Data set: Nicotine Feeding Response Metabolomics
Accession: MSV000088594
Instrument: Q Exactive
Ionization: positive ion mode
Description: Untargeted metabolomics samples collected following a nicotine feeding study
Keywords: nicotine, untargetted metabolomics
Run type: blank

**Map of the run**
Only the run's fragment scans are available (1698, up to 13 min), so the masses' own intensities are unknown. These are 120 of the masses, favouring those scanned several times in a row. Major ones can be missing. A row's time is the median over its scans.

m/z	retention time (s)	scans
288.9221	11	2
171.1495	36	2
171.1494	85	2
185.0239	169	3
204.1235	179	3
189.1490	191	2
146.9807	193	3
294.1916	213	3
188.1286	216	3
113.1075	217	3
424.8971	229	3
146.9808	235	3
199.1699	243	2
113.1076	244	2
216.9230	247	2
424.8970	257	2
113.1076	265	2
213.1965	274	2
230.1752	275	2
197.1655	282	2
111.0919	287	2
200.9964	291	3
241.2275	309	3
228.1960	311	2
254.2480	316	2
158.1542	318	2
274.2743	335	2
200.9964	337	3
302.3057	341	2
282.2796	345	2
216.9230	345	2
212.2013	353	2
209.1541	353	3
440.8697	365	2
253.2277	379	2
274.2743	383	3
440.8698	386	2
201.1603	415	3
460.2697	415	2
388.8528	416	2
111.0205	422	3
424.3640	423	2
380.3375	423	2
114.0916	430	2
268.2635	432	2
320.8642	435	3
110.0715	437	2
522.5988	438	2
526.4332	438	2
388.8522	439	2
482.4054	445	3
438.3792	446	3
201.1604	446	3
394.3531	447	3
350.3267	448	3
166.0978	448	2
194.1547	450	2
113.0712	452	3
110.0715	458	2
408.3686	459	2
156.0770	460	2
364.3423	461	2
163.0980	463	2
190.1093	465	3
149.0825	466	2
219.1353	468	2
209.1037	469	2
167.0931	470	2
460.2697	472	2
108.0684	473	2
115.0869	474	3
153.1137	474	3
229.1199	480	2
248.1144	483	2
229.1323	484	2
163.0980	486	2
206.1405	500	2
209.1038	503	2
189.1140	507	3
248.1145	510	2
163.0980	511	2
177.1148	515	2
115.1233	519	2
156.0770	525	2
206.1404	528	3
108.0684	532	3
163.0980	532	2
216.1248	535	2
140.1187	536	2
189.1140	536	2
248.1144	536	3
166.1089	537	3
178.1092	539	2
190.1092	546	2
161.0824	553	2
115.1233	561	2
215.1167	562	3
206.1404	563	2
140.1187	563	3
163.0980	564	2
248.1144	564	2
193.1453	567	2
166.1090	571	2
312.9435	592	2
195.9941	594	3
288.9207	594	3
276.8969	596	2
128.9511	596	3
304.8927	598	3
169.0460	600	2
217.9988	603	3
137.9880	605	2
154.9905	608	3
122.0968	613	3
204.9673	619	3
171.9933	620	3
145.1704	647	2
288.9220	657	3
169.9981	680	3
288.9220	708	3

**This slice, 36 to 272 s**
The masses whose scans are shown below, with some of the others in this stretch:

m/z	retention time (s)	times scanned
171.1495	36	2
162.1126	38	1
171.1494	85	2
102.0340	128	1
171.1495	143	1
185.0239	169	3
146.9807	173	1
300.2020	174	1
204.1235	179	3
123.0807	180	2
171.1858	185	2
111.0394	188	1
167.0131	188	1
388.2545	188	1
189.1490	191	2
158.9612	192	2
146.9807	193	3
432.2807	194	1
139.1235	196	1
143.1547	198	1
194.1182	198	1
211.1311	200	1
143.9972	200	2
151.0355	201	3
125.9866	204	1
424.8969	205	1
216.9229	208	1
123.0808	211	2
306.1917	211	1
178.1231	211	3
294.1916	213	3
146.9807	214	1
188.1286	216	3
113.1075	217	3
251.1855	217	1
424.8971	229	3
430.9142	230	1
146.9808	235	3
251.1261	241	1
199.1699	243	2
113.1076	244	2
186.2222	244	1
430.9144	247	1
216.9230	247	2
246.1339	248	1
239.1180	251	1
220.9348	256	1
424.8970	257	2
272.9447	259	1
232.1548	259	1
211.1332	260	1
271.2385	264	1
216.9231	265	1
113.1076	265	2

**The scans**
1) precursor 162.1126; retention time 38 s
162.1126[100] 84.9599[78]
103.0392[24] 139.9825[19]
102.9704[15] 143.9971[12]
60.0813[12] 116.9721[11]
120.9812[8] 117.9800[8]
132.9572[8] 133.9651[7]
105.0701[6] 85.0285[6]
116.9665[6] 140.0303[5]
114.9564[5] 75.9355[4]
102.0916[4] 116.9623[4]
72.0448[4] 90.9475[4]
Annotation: Ion formula C7H16NO3+; adduct and structure open. Some main peaks are unassigned, so the spectrum may be mixed.

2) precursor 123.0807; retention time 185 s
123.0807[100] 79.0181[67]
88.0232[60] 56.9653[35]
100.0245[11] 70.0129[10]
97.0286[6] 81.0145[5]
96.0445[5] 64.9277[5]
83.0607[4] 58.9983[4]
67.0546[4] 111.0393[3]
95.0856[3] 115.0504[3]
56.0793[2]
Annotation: Ion C8H11O+, likely [M+H]+ of C8H10O; structure open.

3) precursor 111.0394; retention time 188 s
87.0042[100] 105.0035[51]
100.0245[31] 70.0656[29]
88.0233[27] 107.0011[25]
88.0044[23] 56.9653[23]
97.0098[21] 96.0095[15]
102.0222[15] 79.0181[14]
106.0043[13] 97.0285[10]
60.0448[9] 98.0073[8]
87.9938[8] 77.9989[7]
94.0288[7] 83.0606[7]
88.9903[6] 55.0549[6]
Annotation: Low-mass fragments fit 60.0448 C2H6NO+. No formula scored well. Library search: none.

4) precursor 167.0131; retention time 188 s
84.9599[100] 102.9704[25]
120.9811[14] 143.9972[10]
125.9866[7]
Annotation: Reads as inorganic or metal-containing ion. Confidence 0.80.

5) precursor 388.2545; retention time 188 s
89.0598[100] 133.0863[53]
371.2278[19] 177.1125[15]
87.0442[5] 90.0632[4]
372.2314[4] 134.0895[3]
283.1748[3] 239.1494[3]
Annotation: [M+NH4]+ of C16H34O9, probably Octaethylene glycol, OCCOCCOCCOCCOCCOCCOCCOCCO. Confidence 0.90.
Candidates for C16H34O9 [M+NH4]+, with the chance of each: 0.90 Octaethylene glycol, OCCOCCOCCOCCOCCOCCOCCOCCO | 0.10 not listed
Peak assignments: 371.2278 C16H35O9+ (NH3 lost) | 177.1125 C8H17O4+ | 133.0863 C6H13O3+ | 89.0598 C4H9O2+ | 87.0442 C4H7O2+

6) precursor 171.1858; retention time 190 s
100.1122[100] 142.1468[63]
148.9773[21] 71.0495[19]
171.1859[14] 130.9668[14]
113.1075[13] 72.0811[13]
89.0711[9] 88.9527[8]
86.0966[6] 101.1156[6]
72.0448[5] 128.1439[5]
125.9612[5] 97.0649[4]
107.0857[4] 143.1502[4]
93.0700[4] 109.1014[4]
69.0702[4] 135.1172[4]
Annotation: Ion C10H23N2+, likely [M+H]+ of C10H22N2; structure open. Confidence 0.87.
Candidates for C10H22N2 [M+H]+, with the chance of each: 0.15 N,N,N',N'-tetraethylethene-1,2-diamine, CCN(C=CN(CC)CC)CC | 0.85 not listed
Peak assignments: 171.1859 precursor | 128.1439 C8H18N+ (C2H5N lost) | 113.1075 C6H13N2+ (C4H10 lost) | 100.1122 C6H14N+ (C4H9N lost) | 86.0966 C5H12N+ (C5H11N lost) | 72.0811 C4H10N+ (C6H13N lost)

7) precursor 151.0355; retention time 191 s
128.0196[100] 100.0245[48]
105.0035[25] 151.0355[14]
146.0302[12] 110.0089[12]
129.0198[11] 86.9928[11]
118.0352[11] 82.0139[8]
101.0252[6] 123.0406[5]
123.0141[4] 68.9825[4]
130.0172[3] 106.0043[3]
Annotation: Probably not a sample metabolite as such: magnesium adduct ion, MgC5H7N2O2+. Confidence 0.79.

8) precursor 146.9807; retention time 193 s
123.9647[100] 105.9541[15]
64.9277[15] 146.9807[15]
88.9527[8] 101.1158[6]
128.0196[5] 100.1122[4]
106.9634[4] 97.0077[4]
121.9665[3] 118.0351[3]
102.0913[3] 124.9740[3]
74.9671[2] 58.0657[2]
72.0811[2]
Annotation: Reads as inorganic or metal-containing ion. Confidence 0.80.

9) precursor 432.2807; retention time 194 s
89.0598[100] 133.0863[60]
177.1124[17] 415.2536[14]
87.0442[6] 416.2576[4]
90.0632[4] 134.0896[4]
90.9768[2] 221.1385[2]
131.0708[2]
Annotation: [M+NH4]+ of C18H38O10, probably Nonaethylene glycol, OCCOCCOCCOCCOCCOCCOCCOCCOCCO. Confidence 0.87.
Candidates for C18H38O10 [M+NH4]+, with the chance of each: 0.87 Nonaethylene glycol, OCCOCCOCCOCCOCCOCCOCCOCCOCCO | 0.13 not listed
Peak assignments: 415.2536 C18H39O10+ (NH3 lost) | 177.1124 C8H17O4+ | 133.0863 C6H13O3+ | 89.0598 C4H9O2+ | 87.0442 C4H7O2+

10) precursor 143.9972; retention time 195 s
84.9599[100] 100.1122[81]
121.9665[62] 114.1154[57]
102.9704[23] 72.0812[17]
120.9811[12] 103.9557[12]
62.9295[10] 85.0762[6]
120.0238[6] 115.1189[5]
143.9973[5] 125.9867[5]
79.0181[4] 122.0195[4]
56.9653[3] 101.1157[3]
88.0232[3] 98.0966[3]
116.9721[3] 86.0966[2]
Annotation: No formula scored well. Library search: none.

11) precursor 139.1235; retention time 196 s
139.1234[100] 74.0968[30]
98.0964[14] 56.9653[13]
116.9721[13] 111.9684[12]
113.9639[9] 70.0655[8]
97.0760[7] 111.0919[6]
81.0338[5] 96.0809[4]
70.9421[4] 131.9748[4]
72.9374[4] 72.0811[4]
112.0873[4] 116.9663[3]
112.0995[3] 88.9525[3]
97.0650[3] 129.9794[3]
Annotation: Best ion formula, uncertain: C8H15N2+. This spectrum alone may not be enough to confirm it. Confidence 0.72.
Peak assignments: 139.1234 precursor | 111.0919 C6H11N2+ (C2H4 lost) | 98.0964 C6H12N+ (C2H3N lost) | 97.0760 C5H9N2+ (C3H6 lost) | 96.0809 C6H10N+ (C2H5N lost) | 74.0968 C4H12N+ (C4H3N lost) | 72.0811 C4H10N+ (C4H5N lost) | 70.0655 C4H8N+ (C4H7N lost)

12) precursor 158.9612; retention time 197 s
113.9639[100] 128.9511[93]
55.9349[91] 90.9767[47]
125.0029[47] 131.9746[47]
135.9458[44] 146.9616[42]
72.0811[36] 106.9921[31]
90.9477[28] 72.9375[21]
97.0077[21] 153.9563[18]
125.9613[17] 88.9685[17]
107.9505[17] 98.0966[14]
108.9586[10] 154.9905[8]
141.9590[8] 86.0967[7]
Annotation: Reads as inorganic or metal-containing ion. Confidence 0.80.

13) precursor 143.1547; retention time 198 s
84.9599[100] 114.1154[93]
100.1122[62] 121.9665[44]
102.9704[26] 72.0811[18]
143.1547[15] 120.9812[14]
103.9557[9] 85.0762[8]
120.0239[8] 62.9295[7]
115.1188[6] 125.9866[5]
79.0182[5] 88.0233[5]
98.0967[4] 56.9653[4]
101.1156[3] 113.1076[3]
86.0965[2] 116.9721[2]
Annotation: Ion C8H19N2+, likely [M+H]+ of C8H18N2; structure open.

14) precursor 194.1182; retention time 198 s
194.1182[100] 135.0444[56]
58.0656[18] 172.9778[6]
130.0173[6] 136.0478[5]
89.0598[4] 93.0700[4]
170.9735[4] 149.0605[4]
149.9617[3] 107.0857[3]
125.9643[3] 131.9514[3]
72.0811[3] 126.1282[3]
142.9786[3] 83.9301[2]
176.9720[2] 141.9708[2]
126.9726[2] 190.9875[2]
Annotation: Best ion formula, uncertain: C11H16NO2+. Confidence 0.66.
Candidates for C11H16NO2 [M]+, with the chance of each: 0.47 (3-carboxyphenyl)methyl-trimethylazanium, C[N+](C)(C)Cc1cccc(C(=O)O)c1 | 0.05 (4-carboxyphenyl)methyl-trimethylazanium, C[N+](C)(C)Cc1ccc(C(=O)O)cc1 | 0.48 not listed
Peak assignments: 194.1182 precursor | 149.0605 C9H9O2+ (C2H7N lost) | 135.0444 C8H7O2+ (C3H9N lost) | 107.0857 C8H11+ (C3H5NO2 lost) | 93.0700 C7H9+ | 72.0811 C4H10N+ | 58.0656 C3H8N+

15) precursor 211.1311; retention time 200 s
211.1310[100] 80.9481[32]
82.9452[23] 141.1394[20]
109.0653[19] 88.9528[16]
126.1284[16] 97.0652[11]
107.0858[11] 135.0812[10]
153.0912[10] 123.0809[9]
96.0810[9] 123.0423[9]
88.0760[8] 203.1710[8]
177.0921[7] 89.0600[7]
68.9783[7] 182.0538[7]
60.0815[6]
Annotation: Ion formula C10H20NaO3+; adduct and structure open. This ion alone may not settle the call.

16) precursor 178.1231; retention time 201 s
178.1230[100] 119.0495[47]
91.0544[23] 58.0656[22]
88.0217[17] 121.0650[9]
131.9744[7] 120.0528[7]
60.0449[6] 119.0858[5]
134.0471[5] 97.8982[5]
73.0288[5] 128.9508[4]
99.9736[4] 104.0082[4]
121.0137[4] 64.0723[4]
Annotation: Ion formula C11H16NO+; adduct and structure open. This scan alone may not settle the call. Confidence 0.97.
Candidates for C11H16NO [M]+, with the chance of each: 0.17 (2-formylphenyl)methyl-trimethylazanium, C[N+](C)(C)Cc1ccccc1C=O | 0.08 [(E)-2-(4-hydroxyphenyl)ethenyl]-trimethylazanium, C[N+](C)(C)C=Cc1ccc(O)cc1 | 0.04 (3-formylphenyl)methyl-trimethylazanium, C[N+](C)(C)Cc1cccc(C=O)c1 | 0.04 trimethyl(phenacyl)azanium, C[N+](C)(C)CC(=O)c1ccccc1 | 0.67 not listed
Peak assignments: 178.1230 precursor | 121.0650 C8H9O+ (C3H7N lost) | 119.0858 C9H11+ (C2H5NO lost) | 119.0495 C8H7O+ (C3H9N lost) | 91.0544 C7H7+ (C4H9NO lost) | 60.0449 C2H6NO+ | 58.0656 C3H8N+

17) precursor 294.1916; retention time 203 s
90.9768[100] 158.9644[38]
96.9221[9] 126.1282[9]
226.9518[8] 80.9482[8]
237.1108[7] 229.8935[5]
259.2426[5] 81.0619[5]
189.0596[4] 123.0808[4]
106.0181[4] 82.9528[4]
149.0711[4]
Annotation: Reads as inorganic or metal-containing ion. Confidence 0.80.

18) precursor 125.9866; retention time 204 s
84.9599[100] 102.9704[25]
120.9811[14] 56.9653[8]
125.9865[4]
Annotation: Probably not a sample metabolite as such: calcium adduct ion, CaC3H4NO2+. Confidence 0.65.

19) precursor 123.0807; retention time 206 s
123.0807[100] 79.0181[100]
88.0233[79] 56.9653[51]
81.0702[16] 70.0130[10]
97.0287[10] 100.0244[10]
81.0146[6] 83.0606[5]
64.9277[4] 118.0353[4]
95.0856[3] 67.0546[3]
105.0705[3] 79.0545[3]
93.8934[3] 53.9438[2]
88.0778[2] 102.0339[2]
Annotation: Ion C8H11O+, likely [M+H]+ of C8H10O; structure open.

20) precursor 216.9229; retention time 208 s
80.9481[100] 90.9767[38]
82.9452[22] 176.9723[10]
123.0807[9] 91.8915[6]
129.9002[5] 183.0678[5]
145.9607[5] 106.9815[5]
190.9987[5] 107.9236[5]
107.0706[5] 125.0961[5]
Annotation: Probably not a sample metabolite as such: salt cluster ion, C2O2ClF3Na3+. Confidence 0.97.

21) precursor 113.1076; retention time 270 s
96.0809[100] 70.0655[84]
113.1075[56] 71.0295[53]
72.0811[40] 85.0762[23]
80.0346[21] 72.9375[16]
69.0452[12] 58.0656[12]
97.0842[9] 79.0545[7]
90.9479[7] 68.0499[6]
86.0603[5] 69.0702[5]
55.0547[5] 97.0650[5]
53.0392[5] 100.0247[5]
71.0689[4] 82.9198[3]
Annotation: Ion formula C6H13N2+; adduct and structure open. Confidence 1.00.
Peak assignments: 113.1075 precursor | 96.0809 C6H10N+ (NH3 lost) | 85.0762 C4H9N2+ (C2H4 lost) | 72.0811 C4H10N+ (C2H3N lost) | 70.0655 C4H8N+ (C2H5N lost) | 69.0702 C5H9+ (CH4N2 lost) | 69.0452 C3H5N2+ (C3H8 lost) | 68.0499 C4H6N+ (C2H7N lost) | 58.0656 C3H8N+ (C3H5N lost) | 55.0547 C4H7+ (C2H6N2 lost) | 53.0392 C4H5+ (C2H8N2 lost)

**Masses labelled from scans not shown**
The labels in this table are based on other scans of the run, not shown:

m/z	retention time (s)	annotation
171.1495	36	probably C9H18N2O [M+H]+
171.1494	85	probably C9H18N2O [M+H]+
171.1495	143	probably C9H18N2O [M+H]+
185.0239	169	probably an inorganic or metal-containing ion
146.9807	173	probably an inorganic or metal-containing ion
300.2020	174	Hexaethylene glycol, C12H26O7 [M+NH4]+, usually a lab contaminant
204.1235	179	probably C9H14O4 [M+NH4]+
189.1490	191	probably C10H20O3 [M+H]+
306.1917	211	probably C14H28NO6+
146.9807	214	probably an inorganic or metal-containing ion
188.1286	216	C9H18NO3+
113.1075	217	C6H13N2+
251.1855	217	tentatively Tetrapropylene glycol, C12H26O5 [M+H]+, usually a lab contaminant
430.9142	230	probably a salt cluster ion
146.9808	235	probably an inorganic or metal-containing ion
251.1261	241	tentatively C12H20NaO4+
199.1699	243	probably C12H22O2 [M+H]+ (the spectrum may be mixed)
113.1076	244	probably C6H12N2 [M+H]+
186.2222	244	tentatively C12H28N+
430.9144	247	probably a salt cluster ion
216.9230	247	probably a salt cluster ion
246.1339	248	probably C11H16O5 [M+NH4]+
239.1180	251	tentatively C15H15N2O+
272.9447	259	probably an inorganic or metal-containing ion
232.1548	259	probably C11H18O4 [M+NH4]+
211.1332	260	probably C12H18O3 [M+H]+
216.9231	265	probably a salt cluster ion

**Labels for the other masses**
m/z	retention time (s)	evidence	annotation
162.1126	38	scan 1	probably C7H16NO3+ (the spectrum may be mixed)
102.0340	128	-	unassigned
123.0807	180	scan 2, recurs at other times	probably C8H10O [M+H]+ (perhaps background, or a peak's tail)
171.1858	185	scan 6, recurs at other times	probably C10H22N2 [M+H]+ (perhaps background, or a peak's tail)
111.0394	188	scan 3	unassigned
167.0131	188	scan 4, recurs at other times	probably an inorganic or metal-containing ion (perhaps background, or a peak's tail)
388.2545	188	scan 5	likely Octaethylene glycol, C16H34O9 [M+NH4]+, usually a lab contaminant
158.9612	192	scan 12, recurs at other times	probably an inorganic or metal-containing ion (perhaps background, or a peak's tail)
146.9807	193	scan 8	probably an inorganic or metal-containing ion
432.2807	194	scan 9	likely Nonaethylene glycol, C18H38O10 [M+NH4]+, usually a lab contaminant
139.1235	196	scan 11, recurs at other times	tentatively C8H15N2+ (perhaps background, or a peak's tail)
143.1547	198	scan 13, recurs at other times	probably C8H18N2 [M+H]+ (perhaps background, or a peak's tail)
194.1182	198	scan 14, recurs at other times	tentatively C11H16NO2+ (perhaps background, or a peak's tail)
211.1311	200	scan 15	probably C10H20NaO3+
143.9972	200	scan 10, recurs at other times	unassigned (perhaps background, or a peak's tail)
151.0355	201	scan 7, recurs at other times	probably a magnesium adduct ion (perhaps background, or a peak's tail)
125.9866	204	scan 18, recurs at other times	probably a calcium adduct ion (perhaps background, or a peak's tail)
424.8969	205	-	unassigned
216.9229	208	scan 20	probably a salt cluster ion
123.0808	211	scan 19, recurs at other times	probably C8H10O [M+H]+ (perhaps background, or a peak's tail)
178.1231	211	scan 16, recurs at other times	probably C11H16NO+ (perhaps background, or a peak's tail)
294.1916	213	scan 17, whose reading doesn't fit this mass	unassigned
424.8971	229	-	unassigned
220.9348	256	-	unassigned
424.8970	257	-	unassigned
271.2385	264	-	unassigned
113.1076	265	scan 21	C6H13N2+